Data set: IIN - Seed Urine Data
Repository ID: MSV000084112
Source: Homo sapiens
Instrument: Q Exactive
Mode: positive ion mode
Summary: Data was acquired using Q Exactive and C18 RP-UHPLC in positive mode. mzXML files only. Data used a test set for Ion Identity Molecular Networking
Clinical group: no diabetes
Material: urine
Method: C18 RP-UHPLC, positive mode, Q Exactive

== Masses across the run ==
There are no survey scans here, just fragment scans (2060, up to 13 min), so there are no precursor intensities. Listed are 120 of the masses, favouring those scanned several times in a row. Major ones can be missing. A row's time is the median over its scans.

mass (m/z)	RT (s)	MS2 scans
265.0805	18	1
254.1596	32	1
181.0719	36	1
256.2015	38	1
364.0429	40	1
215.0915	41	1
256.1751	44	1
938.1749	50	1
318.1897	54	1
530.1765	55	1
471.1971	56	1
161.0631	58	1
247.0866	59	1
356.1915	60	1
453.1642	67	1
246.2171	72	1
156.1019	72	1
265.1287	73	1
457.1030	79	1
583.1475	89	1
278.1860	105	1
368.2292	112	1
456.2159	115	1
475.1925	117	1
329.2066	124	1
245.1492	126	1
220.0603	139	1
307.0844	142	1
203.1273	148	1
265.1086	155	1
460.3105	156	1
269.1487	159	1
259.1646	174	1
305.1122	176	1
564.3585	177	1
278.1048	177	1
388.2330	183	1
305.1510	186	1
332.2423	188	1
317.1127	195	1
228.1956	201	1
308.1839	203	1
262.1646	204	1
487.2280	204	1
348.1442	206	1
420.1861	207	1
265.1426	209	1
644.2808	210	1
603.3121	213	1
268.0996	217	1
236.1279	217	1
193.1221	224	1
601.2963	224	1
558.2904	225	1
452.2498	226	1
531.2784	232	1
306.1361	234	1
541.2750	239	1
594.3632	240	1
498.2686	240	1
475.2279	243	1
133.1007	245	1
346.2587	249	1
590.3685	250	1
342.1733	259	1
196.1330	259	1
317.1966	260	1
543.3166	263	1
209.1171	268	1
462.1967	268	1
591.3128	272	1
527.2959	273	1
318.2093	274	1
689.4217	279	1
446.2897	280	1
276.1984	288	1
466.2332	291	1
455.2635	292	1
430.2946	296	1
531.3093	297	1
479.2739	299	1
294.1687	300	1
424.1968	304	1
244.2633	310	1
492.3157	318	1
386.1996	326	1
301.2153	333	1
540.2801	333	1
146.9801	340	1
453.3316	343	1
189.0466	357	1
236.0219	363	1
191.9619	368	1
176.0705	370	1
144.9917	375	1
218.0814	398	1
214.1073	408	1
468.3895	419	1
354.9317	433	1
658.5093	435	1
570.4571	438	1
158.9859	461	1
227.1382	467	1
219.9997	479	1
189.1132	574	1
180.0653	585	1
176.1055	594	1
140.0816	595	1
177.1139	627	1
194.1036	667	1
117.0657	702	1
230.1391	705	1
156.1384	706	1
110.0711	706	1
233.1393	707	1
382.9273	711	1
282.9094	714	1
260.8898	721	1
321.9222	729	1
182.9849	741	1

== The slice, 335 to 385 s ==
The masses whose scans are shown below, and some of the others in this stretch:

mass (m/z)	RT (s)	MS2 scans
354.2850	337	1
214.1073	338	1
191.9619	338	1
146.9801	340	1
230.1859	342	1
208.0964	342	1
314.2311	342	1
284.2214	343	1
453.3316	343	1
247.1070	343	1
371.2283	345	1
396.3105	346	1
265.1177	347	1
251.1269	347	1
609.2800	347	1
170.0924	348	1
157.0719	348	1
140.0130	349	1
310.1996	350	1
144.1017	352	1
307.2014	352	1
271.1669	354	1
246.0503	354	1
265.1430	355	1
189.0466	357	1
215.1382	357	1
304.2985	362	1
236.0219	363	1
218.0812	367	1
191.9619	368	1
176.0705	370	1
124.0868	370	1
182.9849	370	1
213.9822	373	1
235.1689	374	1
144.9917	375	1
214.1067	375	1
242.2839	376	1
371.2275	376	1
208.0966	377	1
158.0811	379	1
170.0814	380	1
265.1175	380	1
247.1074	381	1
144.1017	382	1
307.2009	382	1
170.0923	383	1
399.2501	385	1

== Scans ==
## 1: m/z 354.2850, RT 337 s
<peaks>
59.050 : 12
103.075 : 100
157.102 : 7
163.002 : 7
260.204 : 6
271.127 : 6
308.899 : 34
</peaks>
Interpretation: Likely formula C17H36O6 ([M+NH4]+, ion C17H40NO6+).
Possible structures for C17H36O6 [M+NH4]+ (probability):
- CCCCCCOCCOCCOCCOCCOCCOC 0.15
- not listed 0.85
Peaks:
- 157.102 C12H13+
- 103.075 C5H11O2+
- 59.050 C3H7O+

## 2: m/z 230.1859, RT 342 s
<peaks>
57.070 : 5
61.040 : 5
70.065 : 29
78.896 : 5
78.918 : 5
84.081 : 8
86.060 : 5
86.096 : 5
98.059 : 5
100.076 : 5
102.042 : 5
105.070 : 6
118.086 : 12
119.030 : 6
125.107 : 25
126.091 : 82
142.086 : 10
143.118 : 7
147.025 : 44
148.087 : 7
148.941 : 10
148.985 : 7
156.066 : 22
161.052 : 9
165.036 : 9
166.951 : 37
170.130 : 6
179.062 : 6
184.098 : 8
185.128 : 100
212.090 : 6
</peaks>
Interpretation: Best ion formula, uncertain: C11H24N3O2+.
Peaks:
- 185.128 C9H17N2O2+ (C2H7N lost)
- 143.118 C7H15N2O+ (C4H9NO lost)
- 142.086 C7H12NO2+ (C4H12N2 lost)
- 126.091 C7H12NO+ (C4H12N2O lost)
- 125.107 C7H13N2+ (C4H11NO2 lost)
- 118.086 C5H12NO2+ (C6H12N2 lost)
- 105.070 C8H9+
- 100.076 C5H10NO+ (C6H14N2O lost)
- 98.059 C5H8NO+ (C6H16N2O lost)
- 86.096 C5H12N+ (C6H12N2O2 lost)
- 86.060 C4H8NO+ (C7H16N2O lost)
- 84.081 C5H10N+ (C6H14N2O2 lost)
- 70.065 C4H8N+ (C7H16N2O2 lost)
- 57.070 C4H9+ (C7H15N3O2 lost)

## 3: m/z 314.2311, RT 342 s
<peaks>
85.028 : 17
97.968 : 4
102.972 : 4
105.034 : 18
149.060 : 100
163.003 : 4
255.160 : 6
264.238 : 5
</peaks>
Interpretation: Small ions: 85.028 C4H5O2+. Ranked ion formulas (unconfirmed): C17H32NO4+, score 0.44.

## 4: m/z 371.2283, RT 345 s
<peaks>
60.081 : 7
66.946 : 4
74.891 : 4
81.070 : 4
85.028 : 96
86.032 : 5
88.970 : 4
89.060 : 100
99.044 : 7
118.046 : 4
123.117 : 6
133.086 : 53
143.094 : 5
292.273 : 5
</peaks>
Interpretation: Ranked ion formulas (unconfirmed): C17H31N4O5+, score 0.56; C16H35O9+, score 0.13. If right, neutral C17H30N4O5, [M+H]+. Under C17H31N4O5+: fragments: 123.117 C9H15+, 99.044 C5H7O2+, 85.028 C4H5O2+, 81.070 C6H9+, 60.081 C3H10N+.

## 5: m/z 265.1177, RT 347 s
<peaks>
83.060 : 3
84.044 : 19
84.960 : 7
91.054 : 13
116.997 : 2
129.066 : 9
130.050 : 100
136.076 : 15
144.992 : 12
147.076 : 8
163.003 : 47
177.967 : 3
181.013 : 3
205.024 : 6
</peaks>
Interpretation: [M+H]+ of C13H16N2O4. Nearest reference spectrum Phenylacetylglutamine, O=C(O)C(CCC(N)=O)NC(=O)Cc1ccccc1; the fit is partial, so an isomer is as likely.
Peaks:
- 147.076 C5H11N2O3+ (C8H6O lost)
- 136.076 C8H10NO+ (C5H7NO3 lost)
- 130.050 C5H8NO3+ (C8H9NO lost)
- 129.066 C5H9N2O2+ (C8H8O2 lost)
- 91.054 C7H7+ (C6H10N2O4 lost)
- 84.044 C4H6NO+ (C9H11NO3 lost)
- 83.060 C4H7N2+ (C9H10O4 lost)

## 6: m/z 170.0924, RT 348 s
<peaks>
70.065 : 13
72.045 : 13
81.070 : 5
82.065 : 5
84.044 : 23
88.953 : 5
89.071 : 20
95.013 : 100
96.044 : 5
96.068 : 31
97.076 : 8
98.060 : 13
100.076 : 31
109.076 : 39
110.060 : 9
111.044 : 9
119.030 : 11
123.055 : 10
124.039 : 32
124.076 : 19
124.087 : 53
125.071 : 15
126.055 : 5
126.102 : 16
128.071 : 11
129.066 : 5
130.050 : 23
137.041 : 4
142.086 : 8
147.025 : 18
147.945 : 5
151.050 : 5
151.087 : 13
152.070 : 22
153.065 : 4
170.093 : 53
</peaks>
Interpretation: Likely formula C7H11N3O2 ([M+H]+, ion C7H12N3O2+).
Possible structures (probability):
- 3-methylhistidine, C[n+]1c[nH]cc1CC(N)C(=O)O as [M+H]+ 0.07
- 1-Methyl-L-histidine, Cn1cnc(CC(N)C(=O)O)c1 as [M+H]+ 0.06
- not listed 0.87
Peaks:
- 170.093 C7H12N3O2+ precursor
- 153.065 C7H9N2O2+ (NH3 lost)
- 129.066 C5H9N2O2+ (C2H3N lost)
- 128.071 C6H10NO2+ (CH2N2 lost)
- 126.102 C6H12N3+ (CO2 lost)
- 126.055 C6H8NO2+ (CH4N2 lost)
- 125.071 C6H9N2O+ (CH3NO lost)
- 124.087 C6H10N3+ (CH2O2 lost)
- 124.039 C6H6NO2+ (CH6N2 lost)
- 123.055 C6H7N2O+ (CH5NO lost)
- 111.044 C6H7O2+ (CH5N3 lost)
- 110.060 C6H8NO+ (CH4N2O lost)
- 109.076 C6H9N2+ (CH3NO2 lost)
- 100.076 C5H10NO+ (C2H2N2O lost)
- 98.060 C5H8NO+ (C2H4N2O lost)
- 97.076 C5H9N2+ (C2H3NO2 lost)
- 96.044 C5H6NO+ (C2H6N2O lost)
- 95.013 C5H3O2+ (C2H9N3 lost)
- 89.071 C3H9N2O+ (C4H3NO lost)
- 84.044 C4H6NO+ (C3H6N2O lost)
- 82.065 C5H8N+ (C2H4N2O2 lost)
- 81.070 C6H9+ (CH3N3O2 lost)
- 72.045 C3H6NO+ (C4H6N2O lost)
- 70.065 C4H8N+ (C3H4N2O2 lost)

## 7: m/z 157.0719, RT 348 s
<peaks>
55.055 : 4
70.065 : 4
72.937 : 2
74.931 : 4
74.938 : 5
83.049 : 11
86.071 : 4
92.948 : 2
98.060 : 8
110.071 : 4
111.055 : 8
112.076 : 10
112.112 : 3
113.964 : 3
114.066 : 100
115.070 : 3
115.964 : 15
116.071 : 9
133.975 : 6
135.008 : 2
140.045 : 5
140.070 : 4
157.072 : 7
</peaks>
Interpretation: Likely formula C5H8N4O2 ([M+H]+, ion C5H9N4O2+).
Peaks:
- 157.072 C5H9N4O2+ precursor
- 140.045 C5H6N3O2+ (NH3 lost)
- 114.066 C4H8N3O+ (HNCO lost)
- 86.071 C3H8N3+ (C2HNO2 lost)

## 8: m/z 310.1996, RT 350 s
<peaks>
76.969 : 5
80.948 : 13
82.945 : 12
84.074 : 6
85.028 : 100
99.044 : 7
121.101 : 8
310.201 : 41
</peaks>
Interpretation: Best ion formula, uncertain: C17H28NO4+. This scan alone may not settle the call.
Peaks:
- 310.201 C17H28NO4+ precursor
- 121.101 C9H13+ (C8H15NO4 lost)
- 99.044 C5H7O2+
- 85.028 C4H5O2+

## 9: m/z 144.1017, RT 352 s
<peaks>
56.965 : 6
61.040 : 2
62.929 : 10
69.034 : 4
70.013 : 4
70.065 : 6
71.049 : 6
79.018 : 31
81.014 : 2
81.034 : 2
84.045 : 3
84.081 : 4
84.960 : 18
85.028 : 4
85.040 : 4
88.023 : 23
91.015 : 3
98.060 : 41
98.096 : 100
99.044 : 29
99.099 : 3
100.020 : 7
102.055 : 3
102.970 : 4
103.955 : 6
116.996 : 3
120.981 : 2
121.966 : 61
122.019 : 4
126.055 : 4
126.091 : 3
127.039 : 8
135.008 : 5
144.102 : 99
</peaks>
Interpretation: Ion formula C7H14NO2+; adduct and structure open.
Peaks:
- 144.102 C7H14NO2+ precursor
- 99.044 C5H7O2+ (C2H7N lost)
- 98.096 C6H12N+ (CH2O2 lost)
- 98.060 C5H8NO+ (C2H6O lost)
- 85.028 C4H5O2+ (C3H9N lost)
- 79.018 C5H3O+
- 71.049 C4H7O+ (C3H7NO lost)
- 70.065 C4H8N+ (C3H6O2 lost)
- 69.034 C4H5O+ (C3H9NO lost)

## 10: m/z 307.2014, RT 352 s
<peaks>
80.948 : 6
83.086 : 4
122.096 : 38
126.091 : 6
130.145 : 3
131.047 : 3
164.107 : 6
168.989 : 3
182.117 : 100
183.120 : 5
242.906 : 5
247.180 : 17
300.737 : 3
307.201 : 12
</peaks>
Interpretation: Best ion formula, uncertain: C17H27N2O3+.
Peaks:
- 307.201 C17H27N2O3+ precursor
- 247.180 C15H23N2O+ (C2H4O2 lost)
- 182.117 C10H16NO2+ (C7H11NO lost)
- 164.107 C10H14NO+ (C7H13NO2 lost)
- 126.091 C7H12NO+ (C10H15NO2 lost)
- 122.096 C8H12N+ (C9H15NO3 lost)

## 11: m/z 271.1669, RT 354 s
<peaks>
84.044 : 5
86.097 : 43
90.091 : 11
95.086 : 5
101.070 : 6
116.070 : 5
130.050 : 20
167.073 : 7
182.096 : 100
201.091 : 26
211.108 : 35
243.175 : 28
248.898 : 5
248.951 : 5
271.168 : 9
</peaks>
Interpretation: Small ions: 130.050 C5H8NO3+, 90.091 C4H12NO+, 86.097 C5H12N+, 84.044 C4H6NO+. Often a marker: 86.097 (leucine or isoleucine immonium); isomers are possible.

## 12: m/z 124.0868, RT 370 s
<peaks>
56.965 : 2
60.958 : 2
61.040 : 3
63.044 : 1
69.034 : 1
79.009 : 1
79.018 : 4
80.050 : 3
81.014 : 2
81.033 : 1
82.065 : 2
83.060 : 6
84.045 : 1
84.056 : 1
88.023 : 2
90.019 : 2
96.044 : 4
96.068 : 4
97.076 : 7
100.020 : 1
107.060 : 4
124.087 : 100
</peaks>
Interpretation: Ion formula C6H10N3+; adduct and structure open.
Peaks:
- 124.087 C6H10N3+ precursor
- 107.060 C6H7N2+ (NH3 lost)
- 97.076 C5H9N2+ (HCN lost)
- 84.056 C3H6N3+ (C3H4 lost)
- 83.060 C4H7N2+ (C2H3N lost)
- 82.065 C5H8N+ (CH2N2 lost)
- 81.033 C3H3N3+•
- 80.050 C5H6N+ (CH4N2 lost)

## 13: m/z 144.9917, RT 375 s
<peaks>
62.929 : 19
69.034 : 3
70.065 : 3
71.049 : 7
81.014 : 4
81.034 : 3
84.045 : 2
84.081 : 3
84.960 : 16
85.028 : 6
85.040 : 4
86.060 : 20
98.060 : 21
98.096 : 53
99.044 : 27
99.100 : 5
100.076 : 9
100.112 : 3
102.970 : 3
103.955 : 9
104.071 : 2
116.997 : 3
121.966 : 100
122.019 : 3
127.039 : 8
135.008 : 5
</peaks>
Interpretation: Unassigned.

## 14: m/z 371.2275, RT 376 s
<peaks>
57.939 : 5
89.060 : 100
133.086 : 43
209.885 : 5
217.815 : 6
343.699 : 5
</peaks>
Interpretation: Best ion formula, uncertain: C16H35O9+.
Peaks:
- 133.086 C6H13O3+
- 89.060 C4H9O2+

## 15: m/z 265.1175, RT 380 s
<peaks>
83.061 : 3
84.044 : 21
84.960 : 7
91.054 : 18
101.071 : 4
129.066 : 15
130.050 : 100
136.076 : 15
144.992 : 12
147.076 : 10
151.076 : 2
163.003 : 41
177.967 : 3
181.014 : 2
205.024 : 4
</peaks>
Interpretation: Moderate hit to Phenylacetylglutamine, NC(=O)CCC(NC(=O)Cc1ccccc1)C(=O)O; C13H16N2O4 as [M+H]+. The formula is firmer than the structure.
Peaks:
- 147.076 C5H11N2O3+ (C8H6O lost)
- 136.076 C8H10NO+ (C5H7NO3 lost)
- 130.050 C5H8NO3+ (C8H9NO lost)
- 129.066 C5H9N2O2+ (C8H8O2 lost)
- 101.071 C4H9N2O+ (C9H8O3 lost)
- 91.054 C7H7+ (C6H10N2O4 lost)
- 84.044 C4H6NO+ (C9H11NO3 lost)
- 83.061 C4H7N2+ (C9H10O4 lost)

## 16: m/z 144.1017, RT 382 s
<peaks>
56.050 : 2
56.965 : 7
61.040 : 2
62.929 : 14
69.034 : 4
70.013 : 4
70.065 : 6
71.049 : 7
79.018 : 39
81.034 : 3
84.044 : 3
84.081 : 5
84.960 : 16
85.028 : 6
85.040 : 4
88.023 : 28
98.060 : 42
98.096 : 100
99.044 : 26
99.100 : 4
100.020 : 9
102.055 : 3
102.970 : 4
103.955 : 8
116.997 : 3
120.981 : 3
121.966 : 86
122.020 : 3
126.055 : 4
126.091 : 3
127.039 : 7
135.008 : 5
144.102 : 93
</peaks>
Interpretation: Ion formula C7H14NO2+; adduct and structure open.
Peaks:
- 144.102 C7H14NO2+ precursor
- 99.044 C5H7O2+ (C2H7N lost)
- 98.096 C6H12N+ (CH2O2 lost)
- 98.060 C5H8NO+ (C2H6O lost)
- 85.028 C4H5O2+ (C3H9N lost)
- 84.081 C5H10N+ (C2H4O2 lost)
- 79.018 C5H3O+
- 71.049 C4H7O+ (C3H7NO lost)
- 70.065 C4H8N+ (C3H6O2 lost)

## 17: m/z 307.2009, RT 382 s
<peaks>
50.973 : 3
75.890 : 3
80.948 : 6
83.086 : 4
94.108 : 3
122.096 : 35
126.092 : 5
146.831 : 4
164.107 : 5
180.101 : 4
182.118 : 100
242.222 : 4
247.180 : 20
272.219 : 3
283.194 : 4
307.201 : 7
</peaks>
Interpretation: Best ion formula, uncertain: C17H27N2O3+.
Peaks:
- 307.201 C17H27N2O3+ precursor
- 247.180 C15H23N2O+ (C2H4O2 lost)
- 182.118 C10H16NO2+ (C7H11NO lost)
- 164.107 C10H14NO+ (C7H13NO2 lost)
- 126.092 C7H12NO+ (C10H15NO2 lost)
- 122.096 C8H12N+ (C9H15NO3 lost)

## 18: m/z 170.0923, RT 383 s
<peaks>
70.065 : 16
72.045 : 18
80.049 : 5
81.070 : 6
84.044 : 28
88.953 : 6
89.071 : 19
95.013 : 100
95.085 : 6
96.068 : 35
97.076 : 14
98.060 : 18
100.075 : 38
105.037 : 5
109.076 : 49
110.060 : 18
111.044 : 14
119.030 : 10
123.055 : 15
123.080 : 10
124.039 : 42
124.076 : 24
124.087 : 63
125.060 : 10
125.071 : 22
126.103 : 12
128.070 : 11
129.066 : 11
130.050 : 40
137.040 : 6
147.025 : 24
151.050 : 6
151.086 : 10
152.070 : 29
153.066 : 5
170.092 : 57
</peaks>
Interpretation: Likely formula C7H11N3O2 ([M+H]+, ion C7H12N3O2+). Likely class: Carboxylic acids and derivatives.
Possible structures (probability):
- 3-methylhistidine, C[n+]1c[nH]cc1CC(N)C(=O)O as [M+H]+ 0.07
- 1-Methyl-L-histidine, Cn1cnc(CC(N)C(=O)O)c1 as [M+H]+ 0.06
- not listed 0.87
Peaks:
- 170.092 C7H12N3O2+ precursor
- 153.066 C7H9N2O2+ (NH3 lost)
- 129.066 C5H9N2O2+ (C2H3N lost)
- 128.070 C6H10NO2+ (CH2N2 lost)
- 126.103 C6H12N3+ (CO2 lost)
- 125.071 C6H9N2O+ (CH3NO lost)
- 124.087 C6H10N3+ (CH2O2 lost)
- 124.039 C6H6NO2+ (CH6N2 lost)
- 123.055 C6H7N2O+ (CH5NO lost)
- 111.044 C6H7O2+ (CH5N3 lost)
- 110.060 C6H8NO+ (CH4N2O lost)
- 109.076 C6H9N2+ (CH3NO2 lost)
- 100.075 C5H10NO+ (C2H2N2O lost)
- 98.060 C5H8NO+ (C2H4N2O lost)
- 97.076 C5H9N2+ (C2H3NO2 lost)
- 95.013 C5H3O2+ (C2H9N3 lost)
- 89.071 C3H9N2O+ (C4H3NO lost)
- 84.044 C4H6NO+ (C3H6N2O lost)
- 81.070 C6H9+ (CH3N3O2 lost)
- 80.049 C5H6N+ (C2H6N2O2 lost)
- 72.045 C3H6NO+ (C4H6N2O lost)
- 70.065 C4H8N+ (C3H4N2O2 lost)

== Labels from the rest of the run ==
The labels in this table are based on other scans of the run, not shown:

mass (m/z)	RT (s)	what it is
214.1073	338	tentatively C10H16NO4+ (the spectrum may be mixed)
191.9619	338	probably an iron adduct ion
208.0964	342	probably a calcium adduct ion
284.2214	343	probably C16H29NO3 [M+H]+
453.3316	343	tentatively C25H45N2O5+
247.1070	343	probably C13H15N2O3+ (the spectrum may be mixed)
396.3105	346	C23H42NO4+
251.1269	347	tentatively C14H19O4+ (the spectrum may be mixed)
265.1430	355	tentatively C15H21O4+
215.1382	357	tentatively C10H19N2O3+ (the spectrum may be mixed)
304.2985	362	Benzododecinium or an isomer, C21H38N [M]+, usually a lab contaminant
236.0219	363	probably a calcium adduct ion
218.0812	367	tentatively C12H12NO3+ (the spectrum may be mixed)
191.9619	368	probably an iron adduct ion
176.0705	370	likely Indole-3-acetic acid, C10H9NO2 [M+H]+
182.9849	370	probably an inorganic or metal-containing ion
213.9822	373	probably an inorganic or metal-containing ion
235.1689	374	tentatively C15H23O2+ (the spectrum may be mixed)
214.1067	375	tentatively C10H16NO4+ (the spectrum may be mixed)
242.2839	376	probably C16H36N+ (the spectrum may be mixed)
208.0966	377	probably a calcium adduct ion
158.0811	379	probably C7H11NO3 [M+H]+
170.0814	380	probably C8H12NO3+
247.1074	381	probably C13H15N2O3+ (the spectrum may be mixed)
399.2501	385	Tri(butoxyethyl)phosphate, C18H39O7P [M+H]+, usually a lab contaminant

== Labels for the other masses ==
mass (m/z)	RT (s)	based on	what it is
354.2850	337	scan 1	probably C17H36O6 [M+NH4]+
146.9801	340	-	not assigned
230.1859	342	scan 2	tentatively C11H24N3O2+
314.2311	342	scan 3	not assigned
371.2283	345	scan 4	not assigned
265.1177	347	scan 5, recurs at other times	tentatively Phenylacetylglutamine or an isomer, C13H16N2O4 [M+H]+ (perhaps background, or a peak's tail)
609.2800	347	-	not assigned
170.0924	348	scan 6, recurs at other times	probably C7H11N3O2 [M+H]+ (perhaps background, or a peak's tail)
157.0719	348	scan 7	probably C5H8N4O2 [M+H]+
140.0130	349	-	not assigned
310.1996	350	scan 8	tentatively C17H28NO4+
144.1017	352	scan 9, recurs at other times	C7H14NO2+ (perhaps background, or a peak's tail)
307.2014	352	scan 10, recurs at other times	tentatively C17H27N2O3+ (perhaps background, or a peak's tail)
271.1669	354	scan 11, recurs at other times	not assigned (perhaps background, or a peak's tail)
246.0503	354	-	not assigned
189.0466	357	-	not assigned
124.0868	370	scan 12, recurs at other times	C6H10N3+ (perhaps background, or a peak's tail)
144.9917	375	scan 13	not assigned
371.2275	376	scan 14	tentatively C16H35O9+
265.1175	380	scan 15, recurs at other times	tentatively Phenylacetylglutamine or an isomer, C13H16N2O4 [M+H]+ (perhaps background, or a peak's tail)
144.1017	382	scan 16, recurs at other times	C7H14NO2+ (perhaps background, or a peak's tail)
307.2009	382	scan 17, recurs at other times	tentatively C17H27N2O3+ (perhaps background, or a peak's tail)
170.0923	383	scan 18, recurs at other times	probably C7H11N3O2 [M+H]+ (perhaps background, or a peak's tail)